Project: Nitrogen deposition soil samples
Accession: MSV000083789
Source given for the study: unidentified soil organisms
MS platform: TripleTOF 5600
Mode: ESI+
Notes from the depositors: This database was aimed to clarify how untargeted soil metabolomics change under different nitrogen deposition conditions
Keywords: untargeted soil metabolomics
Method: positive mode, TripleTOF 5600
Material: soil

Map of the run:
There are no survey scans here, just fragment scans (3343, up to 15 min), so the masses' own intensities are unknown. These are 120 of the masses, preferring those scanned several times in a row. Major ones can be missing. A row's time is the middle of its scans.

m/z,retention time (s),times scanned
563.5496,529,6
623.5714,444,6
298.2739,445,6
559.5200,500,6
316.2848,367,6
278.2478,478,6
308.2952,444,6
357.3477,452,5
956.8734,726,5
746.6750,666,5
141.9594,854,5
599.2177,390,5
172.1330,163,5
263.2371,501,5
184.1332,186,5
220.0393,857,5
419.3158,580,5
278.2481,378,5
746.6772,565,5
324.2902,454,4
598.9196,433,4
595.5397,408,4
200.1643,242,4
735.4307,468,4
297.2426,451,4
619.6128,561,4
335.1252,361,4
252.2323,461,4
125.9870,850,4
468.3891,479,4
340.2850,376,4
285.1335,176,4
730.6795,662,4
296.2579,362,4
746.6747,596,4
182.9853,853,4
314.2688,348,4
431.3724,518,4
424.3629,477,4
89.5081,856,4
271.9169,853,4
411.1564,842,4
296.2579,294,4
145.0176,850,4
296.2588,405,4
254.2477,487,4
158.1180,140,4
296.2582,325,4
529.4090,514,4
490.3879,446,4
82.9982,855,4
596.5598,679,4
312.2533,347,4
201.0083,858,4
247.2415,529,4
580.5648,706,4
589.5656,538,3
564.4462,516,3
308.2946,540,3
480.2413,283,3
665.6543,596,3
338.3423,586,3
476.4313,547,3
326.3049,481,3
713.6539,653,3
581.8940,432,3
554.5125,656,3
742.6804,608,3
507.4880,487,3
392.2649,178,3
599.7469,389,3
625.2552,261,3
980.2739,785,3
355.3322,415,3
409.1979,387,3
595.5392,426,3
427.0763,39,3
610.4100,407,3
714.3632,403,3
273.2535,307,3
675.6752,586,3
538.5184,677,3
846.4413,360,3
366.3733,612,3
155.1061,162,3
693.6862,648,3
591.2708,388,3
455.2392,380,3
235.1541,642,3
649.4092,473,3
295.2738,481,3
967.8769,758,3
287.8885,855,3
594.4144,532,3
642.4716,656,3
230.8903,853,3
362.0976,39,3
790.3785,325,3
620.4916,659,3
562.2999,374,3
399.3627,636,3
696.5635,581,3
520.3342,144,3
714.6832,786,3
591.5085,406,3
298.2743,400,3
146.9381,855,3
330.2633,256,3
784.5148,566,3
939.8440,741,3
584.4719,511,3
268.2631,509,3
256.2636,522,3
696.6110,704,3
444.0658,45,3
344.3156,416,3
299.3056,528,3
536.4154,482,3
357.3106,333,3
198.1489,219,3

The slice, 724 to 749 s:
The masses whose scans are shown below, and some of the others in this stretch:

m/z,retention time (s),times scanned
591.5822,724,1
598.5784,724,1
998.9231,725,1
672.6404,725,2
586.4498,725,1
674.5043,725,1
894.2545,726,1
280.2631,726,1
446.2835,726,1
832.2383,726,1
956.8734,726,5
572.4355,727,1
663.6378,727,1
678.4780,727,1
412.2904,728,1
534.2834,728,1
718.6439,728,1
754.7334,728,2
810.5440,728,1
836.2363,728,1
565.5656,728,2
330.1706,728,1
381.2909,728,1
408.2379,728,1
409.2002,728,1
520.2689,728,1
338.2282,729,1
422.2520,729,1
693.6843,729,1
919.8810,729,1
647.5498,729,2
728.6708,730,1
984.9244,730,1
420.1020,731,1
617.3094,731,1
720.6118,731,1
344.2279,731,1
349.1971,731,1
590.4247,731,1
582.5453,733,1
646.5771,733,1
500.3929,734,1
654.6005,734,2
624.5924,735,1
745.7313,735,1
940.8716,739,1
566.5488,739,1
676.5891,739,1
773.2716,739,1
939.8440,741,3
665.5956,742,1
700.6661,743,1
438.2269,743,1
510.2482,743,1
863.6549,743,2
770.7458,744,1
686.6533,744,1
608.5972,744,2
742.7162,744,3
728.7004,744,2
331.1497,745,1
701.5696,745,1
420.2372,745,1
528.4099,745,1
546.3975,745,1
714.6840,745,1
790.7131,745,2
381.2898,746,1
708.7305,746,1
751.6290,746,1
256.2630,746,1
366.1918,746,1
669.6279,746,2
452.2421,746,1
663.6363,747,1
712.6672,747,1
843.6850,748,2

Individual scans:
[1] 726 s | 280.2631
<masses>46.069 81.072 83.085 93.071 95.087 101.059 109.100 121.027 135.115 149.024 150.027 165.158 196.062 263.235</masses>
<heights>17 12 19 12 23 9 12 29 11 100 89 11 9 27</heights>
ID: Fragments with one fitting formula: 93.071 C7H9+, 83.085 C6H11+.

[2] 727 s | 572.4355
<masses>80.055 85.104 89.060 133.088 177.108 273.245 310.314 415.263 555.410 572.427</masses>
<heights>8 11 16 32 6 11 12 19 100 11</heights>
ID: Ion formula probably C28H62NO10+.
Peaks: m/z 89.060 C4H9O2+ | m/z 273.245 C19H31N+• | m/z 555.410 C28H59O10+

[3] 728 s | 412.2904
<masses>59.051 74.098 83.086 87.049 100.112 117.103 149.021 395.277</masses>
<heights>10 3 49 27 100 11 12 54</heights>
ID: Fragments with one fitting formula: 117.103 C5H13N2O+, 100.112 C6H14N+, 83.086 C6H11+.

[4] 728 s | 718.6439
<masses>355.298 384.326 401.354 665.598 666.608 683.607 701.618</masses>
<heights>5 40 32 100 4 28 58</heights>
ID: C44H84N3O4+; most likely C44H80N2O4 as [M+NH4]+. No structure assigned.
Peaks: m/z 384.326 C26H42NO+ | m/z 401.354 C26H45N2O+ | m/z 665.598 C44H77N2O2+ | m/z 683.607 C44H79N2O3+ | m/z 701.618 C44H81N2O4+

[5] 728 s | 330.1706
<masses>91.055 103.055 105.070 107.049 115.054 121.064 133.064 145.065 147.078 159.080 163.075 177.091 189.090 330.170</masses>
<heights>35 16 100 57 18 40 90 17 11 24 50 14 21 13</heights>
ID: [M+NH4]+ of C19H20O4; a weak lead is c1cc(OCC2CO2)ccc1Cc1ccc(OCC2CO2)cc1 or something close to it. Class: Benzene and substituted derivatives.
Possible structures for C19H20O4 [M+NH4]+ (probability): c1cc(OCC2CO2)ccc1Cc1ccc(OCC2CO2)cc1 0.30 | c1ccc(OCC2CO2)c(Cc2ccccc2OCC2CO2)c1 0.12 | c1ccc(OCC2CO2)c(Cc2ccc(OCC3CO3)cc2)c1 0.07 | none of these 0.51
Peaks: m/z 91.055 C7H7+ | m/z 103.055 C8H7+ | m/z 105.070 C8H9+ | m/z 107.049 C7H7O+ | m/z 115.054 C9H7+ | m/z 121.064 C8H9O+ | m/z 133.064 C9H9O+ | m/z 145.065 C10H9O+ | m/z 159.080 C11H11O+ | m/z 163.075 C10H11O2+ | m/z 177.091 C11H13O2+ | m/z 189.090 C12H13O2+ | m/z 330.170 C19H24NO4+ (precursor)

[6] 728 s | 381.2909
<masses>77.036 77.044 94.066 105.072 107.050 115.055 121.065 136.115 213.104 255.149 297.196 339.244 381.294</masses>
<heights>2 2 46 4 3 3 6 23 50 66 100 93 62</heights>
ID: Losses from the precursor: C3H6 to 339.244. Candidate ion formulas, none certain: C25H37N2O+, score 0.68. Top candidate: [M+H]+ of C25H36N2O. If C25H37N2O+: peaks explained: 339.244 C22H31N2O+, 297.196 C19H25N2O+, 255.149 C16H19N2O+, 121.065 C8H9O+, 94.066 C6H8N+.

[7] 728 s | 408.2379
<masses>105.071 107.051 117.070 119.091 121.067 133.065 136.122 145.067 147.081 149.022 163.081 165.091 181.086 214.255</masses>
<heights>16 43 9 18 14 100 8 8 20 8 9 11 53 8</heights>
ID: Ion formula probably C22H34NO6+. This ion alone may not settle the call.
Peaks: m/z 117.070 C9H9+ | m/z 133.065 C9H9O+ | m/z 147.081 C10H11O+ | m/z 165.091 C10H13O2+ | m/z 181.086 C10H13O3+

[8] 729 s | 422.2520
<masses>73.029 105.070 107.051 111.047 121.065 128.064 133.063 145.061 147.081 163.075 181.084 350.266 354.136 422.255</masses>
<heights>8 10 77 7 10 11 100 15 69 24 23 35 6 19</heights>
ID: Fragments with one fitting formula: 145.061 C5H9N2O3+, 121.065 C8H9O+, 105.070 C8H9+, 73.029 C3H5O2+.

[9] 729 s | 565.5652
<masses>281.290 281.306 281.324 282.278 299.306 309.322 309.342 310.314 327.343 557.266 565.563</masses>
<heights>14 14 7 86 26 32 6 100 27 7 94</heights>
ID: Composition C36H73N2O2+; not identified further. This scan alone may not settle the call.

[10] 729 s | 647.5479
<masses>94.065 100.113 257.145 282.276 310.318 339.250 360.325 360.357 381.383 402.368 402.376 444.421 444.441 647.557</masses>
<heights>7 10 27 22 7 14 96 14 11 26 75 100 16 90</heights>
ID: Fragments with one fitting formula: 100.113 C6H14N+, 94.065 C6H8N+.

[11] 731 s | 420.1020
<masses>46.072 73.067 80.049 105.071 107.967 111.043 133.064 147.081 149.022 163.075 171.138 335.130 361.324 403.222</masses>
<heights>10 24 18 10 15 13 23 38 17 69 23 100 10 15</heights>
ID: Ion formula probably C19H16F6NO3+.

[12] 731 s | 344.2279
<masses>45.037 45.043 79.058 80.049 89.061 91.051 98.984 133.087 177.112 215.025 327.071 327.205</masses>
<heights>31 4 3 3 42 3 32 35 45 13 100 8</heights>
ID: Composition C14H34NO8+; not identified further. Some main peaks are unassigned, so the spectrum may be mixed.

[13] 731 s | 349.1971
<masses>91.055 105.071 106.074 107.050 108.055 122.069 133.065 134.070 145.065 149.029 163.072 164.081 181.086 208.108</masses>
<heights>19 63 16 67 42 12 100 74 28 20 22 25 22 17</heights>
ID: Fragments with one fitting formula: 108.055 C5H6N3+, 107.050 C7H7O+, 105.071 C8H9+, 91.055 C7H7+. Commonly read as 91.055 (benzyl or tropylium), though other structures fit.

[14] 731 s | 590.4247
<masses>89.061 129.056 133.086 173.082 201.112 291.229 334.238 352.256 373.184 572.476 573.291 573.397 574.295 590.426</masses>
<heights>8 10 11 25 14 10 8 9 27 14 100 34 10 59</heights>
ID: Losses from the precursor: NH3 to 573.397.

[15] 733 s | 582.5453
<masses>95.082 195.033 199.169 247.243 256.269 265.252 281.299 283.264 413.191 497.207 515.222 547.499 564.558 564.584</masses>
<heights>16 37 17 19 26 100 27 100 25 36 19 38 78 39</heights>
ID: Ion formula probably C36H72NO4+.

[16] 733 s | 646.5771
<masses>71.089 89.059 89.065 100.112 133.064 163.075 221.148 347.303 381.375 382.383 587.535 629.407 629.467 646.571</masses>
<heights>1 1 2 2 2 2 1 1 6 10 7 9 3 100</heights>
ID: Likely the lipid Cer 39:1;O3 (C39H77NO4, [M+Na]+). This ion alone may not settle the call.
Peaks: m/z 100.112 C6H14N+ | m/z 133.064 C9H9O+ | m/z 163.075 C10H11O2+ | m/z 381.375 C25H49O2+ | m/z 587.535 C37H72NaO3+ | m/z 646.571 C39H77NNaO4+ (precursor)

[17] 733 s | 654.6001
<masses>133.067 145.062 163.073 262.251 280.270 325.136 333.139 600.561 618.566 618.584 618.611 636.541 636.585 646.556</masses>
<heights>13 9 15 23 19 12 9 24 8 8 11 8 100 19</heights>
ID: Ion formula probably C40H80NO5+.

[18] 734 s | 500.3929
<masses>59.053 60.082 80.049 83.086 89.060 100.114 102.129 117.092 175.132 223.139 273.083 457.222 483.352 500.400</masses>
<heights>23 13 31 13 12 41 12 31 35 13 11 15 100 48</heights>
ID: Fragments with one fitting formula: 102.129 C6H16N+, 89.060 C4H9O2+, 83.086 C6H11+, 80.049 C5H6N+, 60.082 C3H10N+.

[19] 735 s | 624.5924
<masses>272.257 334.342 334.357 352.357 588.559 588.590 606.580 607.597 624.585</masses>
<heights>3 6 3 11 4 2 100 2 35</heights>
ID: Appears at about the same time as scan 16, and the two masses fit one molecule, C39H77NO4, as [M+Na]+ there and [M+H]+ here. Tentatively the lipid Cer 39:1;O3 (C39H77NO4, [M+H]+).
Peaks: m/z 352.357 C23H46NO+ | m/z 606.580 C39H76NO3+

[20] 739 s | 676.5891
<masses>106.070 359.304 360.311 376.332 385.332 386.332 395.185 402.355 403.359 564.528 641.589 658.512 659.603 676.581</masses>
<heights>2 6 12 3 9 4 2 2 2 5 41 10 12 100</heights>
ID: Ion formula probably C40H79NNaO5+. This ion alone may not settle the call.

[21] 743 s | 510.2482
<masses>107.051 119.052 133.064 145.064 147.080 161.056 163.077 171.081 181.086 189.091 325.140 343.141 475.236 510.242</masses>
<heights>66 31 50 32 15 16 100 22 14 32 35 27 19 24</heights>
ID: Composition C29H36NO7+; not identified further.

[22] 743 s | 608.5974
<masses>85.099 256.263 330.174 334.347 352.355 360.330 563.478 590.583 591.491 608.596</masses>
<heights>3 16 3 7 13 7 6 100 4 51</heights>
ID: Composition C39H78NO3+; not identified further. This scan alone may not settle the call.

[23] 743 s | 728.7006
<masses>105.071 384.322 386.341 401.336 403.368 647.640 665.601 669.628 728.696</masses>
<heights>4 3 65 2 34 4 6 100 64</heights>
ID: Losses from the precursor: C3H9N to 669.628. Candidate ion formulas, none certain: C47H90N3O2+, score 0.23.

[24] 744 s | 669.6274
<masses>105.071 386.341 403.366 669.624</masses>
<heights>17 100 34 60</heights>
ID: Candidate ion formulas, none certain: C44H81N2O2+, score 0.61. If C44H81N2O2+: assigned product ions: 403.366 C26H47N2O+, 386.341 C26H44NO+, 105.071 C8H9+.

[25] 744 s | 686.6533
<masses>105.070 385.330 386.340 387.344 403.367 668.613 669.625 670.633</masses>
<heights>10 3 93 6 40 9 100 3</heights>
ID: C44H84N3O2+; most likely C44H80N2O2 as [M+NH4]+. No structure assigned.
Possible structures for C44H80N2O2 [M+NH4]+ (probability): CCCCCCCCCCCCCCCCCC(=O)NCc1cccc(CNC(=O)CCCCCCCCCCCCCCCCC)c1 0.48 | CCCCCCCCCCCCCCCCCC(=O)NCc1ccc(CNC(=O)CCCCCCCCCCCCCCCCC)cc1 0.03 | none of these 0.49
Peaks: m/z 105.070 C8H9+ | m/z 386.340 C26H44NO+ | m/z 403.367 C26H47N2O+

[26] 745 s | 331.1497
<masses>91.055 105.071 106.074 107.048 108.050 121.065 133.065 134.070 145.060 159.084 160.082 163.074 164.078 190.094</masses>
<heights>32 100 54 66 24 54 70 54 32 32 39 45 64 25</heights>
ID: Fragments with one fitting formula: 145.060 C5H9N2O3+, 105.071 C8H9+, 91.055 C7H7+. Commonly read as 91.055 (benzyl or tropylium), though other structures fit.

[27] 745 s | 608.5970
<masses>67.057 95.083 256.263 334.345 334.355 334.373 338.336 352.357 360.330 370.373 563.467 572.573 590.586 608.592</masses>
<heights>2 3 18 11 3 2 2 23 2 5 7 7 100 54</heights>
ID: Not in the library, but it fragments like Cer 35:1;O2 offset by +56.0626 = +C4H8. So [M+H]+ of C39H77NO3. Reads as C4H8 more (longer chain). The link is tentative.
Peaks: m/z 256.263 C16H34NO+ | m/z 334.345 C23H44N+ | m/z 352.357 C23H46NO+ | m/z 572.573 C39H74NO+ | m/z 590.586 C39H76NO2+ | m/z 608.592 C39H78NO3+ (precursor)

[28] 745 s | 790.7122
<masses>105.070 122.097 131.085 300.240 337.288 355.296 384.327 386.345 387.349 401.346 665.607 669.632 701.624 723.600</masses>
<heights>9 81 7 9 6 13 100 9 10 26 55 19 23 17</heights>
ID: Fragments with one fitting formula: 131.085 C10H11+, 122.097 C8H12N+, 105.070 C8H9+.

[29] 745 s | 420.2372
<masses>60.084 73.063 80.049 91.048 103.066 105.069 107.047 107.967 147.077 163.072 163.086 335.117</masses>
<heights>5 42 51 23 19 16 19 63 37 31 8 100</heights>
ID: Fragments with one fitting formula: 105.069 C8H9+, 80.049 C5H6N+.

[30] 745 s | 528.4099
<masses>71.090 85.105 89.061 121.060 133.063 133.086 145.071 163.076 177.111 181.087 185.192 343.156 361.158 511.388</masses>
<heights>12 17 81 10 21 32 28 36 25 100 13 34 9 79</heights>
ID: C26H58NO9+; most likely C26H54O9 as [M+NH4]+. No structure assigned.
Possible structures for C26H54O9 [M+NH4]+ (probability): CCCCCCCCCCOCCOCCOCCOCCOCCOCCOCCOCCO 0.46 | none of these 0.54
Peaks: m/z 89.061 C4H9O2+ | m/z 133.086 C6H13O3+ | m/z 163.076 C10H11O2+ | m/z 177.111 C8H17O4+ | m/z 181.087 C10H13O3+

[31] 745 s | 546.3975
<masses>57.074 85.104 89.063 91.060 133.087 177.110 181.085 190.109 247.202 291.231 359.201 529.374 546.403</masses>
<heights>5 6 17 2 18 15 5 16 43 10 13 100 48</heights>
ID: C29H56NO8+; most likely C29H52O8 as [M+NH4]+. No structure assigned.
Possible structures for C29H52O8 [M+NH4]+ (probability): CCCCCCCCCc1ccc(OCCOCCOCCOCCOCCOCCOCCO)cc1 0.49 | CCCCCCC(C)(C)c1ccc(OCCOCCOCCOCCOCCOCCOCCO)cc1 0.09 | CCCCCCCCCc1ccccc1OCCOCCOCCOCCOCCOCCOCCO 0.08 | none of these 0.34
Peaks: m/z 181.085 C10H13O3+ | m/z 190.109 C8H16NO4+ | m/z 291.231 C19H31O2+ | m/z 529.374 C29H53O8+ | m/z 546.403 C29H56NO8+ (precursor)

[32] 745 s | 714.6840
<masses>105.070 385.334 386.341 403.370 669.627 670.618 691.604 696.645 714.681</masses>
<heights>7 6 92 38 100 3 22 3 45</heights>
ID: Losses from the precursor: C2H7N to 669.627. Fragments with one fitting formula: 105.070 C8H9+. Candidate ion formulas, none certain: C46H88N3O2+, score 0.49.

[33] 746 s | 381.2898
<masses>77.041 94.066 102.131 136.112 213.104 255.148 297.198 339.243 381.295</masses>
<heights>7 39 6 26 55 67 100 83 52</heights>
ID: Losses from the precursor: C3H6 to 339.243. Candidate ion formulas, none certain: C25H37N2O+, score 0.88. Top candidate: [M+H]+ of C25H36N2O. If C25H37N2O+: assigned product ions: 339.243 C22H31N2O+, 297.198 C19H25N2O+, 255.148 C16H19N2O+, 136.112 C9H14N+, 94.066 C6H8N+.

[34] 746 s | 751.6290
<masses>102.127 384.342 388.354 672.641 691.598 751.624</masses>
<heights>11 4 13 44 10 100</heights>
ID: Fragments with one fitting formula: 102.127 C6H16N+. Candidate ion formulas, none certain: C41H88N2O7P+, score 0.13.

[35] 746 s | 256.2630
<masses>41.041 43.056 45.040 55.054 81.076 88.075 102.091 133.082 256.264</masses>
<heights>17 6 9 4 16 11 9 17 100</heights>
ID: Composition C16H34NO+; not identified further. This scan alone may not settle the call.

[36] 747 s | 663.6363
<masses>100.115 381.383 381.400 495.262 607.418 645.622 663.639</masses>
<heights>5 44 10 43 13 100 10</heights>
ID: Ion formula probably C42H83N2O3+. This scan alone may not settle the call.

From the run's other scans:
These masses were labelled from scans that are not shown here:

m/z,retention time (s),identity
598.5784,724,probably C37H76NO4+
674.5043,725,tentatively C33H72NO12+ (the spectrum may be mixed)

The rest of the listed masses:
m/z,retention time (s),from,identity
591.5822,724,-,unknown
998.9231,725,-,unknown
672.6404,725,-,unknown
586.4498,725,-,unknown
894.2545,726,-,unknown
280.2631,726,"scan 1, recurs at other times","unknown (perhaps background, or a peak's tail)"
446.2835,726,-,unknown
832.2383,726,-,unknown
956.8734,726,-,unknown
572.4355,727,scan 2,tentatively C28H62NO10+
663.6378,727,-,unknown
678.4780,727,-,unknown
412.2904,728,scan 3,unknown
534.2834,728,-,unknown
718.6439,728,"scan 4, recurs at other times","probably C44H80N2O4 [M+NH4]+ (perhaps background, or a peak's tail)"
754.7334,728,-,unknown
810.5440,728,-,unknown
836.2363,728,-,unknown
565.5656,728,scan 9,probably C36H73N2O2+
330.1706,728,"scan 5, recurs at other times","tentatively c1cc(OCC2CO2)ccc1Cc1ccc(OCC2CO2)cc1 or an isomer, C19H20O4 [M+NH4]+, usually a lab contaminant (perhaps background, or a peak's tail)"
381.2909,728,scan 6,unknown
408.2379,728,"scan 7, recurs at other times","tentatively C22H34NO6+ (perhaps background, or a peak's tail)"
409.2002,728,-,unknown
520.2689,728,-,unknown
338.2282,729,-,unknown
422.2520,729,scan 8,unknown
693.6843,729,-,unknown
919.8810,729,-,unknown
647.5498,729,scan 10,unknown
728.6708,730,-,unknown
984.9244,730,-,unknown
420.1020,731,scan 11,tentatively C19H16F6NO3+
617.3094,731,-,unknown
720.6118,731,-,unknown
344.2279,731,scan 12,probably C14H34NO8+ (the spectrum may be mixed)
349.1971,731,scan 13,unknown
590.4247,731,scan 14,unknown
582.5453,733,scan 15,tentatively C36H72NO4+
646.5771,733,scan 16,"likely Cer 39:1;O3, C39H77NO4 [M+Na]+"
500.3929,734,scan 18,unknown
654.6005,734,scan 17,tentatively C40H80NO5+
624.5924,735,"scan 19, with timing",probably [M+H]+ of the molecule that gives 646.5771 (likely Cer 39:1;O3)
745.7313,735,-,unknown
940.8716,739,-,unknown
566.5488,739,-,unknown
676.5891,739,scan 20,tentatively C40H79NNaO5+
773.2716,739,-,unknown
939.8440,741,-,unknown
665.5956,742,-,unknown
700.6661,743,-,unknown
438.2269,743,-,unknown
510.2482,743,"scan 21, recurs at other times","probably C29H36NO7+ (perhaps background, or a peak's tail)"
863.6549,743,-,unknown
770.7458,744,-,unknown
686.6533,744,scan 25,probably C44H80N2O2 [M+NH4]+
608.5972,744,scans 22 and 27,probably C39H77NO3 [M+H]+
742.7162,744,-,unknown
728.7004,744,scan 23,unknown
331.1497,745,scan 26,unknown
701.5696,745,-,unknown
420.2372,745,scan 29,unknown
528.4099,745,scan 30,probably C26H54O9 [M+NH4]+
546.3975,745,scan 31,probably C29H52O8 [M+NH4]+
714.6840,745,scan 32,unknown
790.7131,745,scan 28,unknown
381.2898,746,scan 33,unknown
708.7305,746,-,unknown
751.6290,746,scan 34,unknown
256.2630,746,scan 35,probably C16H34NO+
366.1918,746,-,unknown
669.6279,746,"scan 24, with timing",probably [M+H]+ of the molecule that gives 686.6533 (C44H80N2O2)
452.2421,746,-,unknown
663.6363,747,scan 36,tentatively C42H83N2O3+
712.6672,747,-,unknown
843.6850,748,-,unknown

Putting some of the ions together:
- At 733 s, 2 masses probably come from one molecule, likely Cer 39:1;O3 (C39H77NO4): 646.5771 [M+Na]+ and 624.5924 [M+H]+.
- At 744 s, 2 masses probably come from one molecule, C44H80N2O2: 686.6533 [M+NH4]+ and 669.6279 [M+H]+.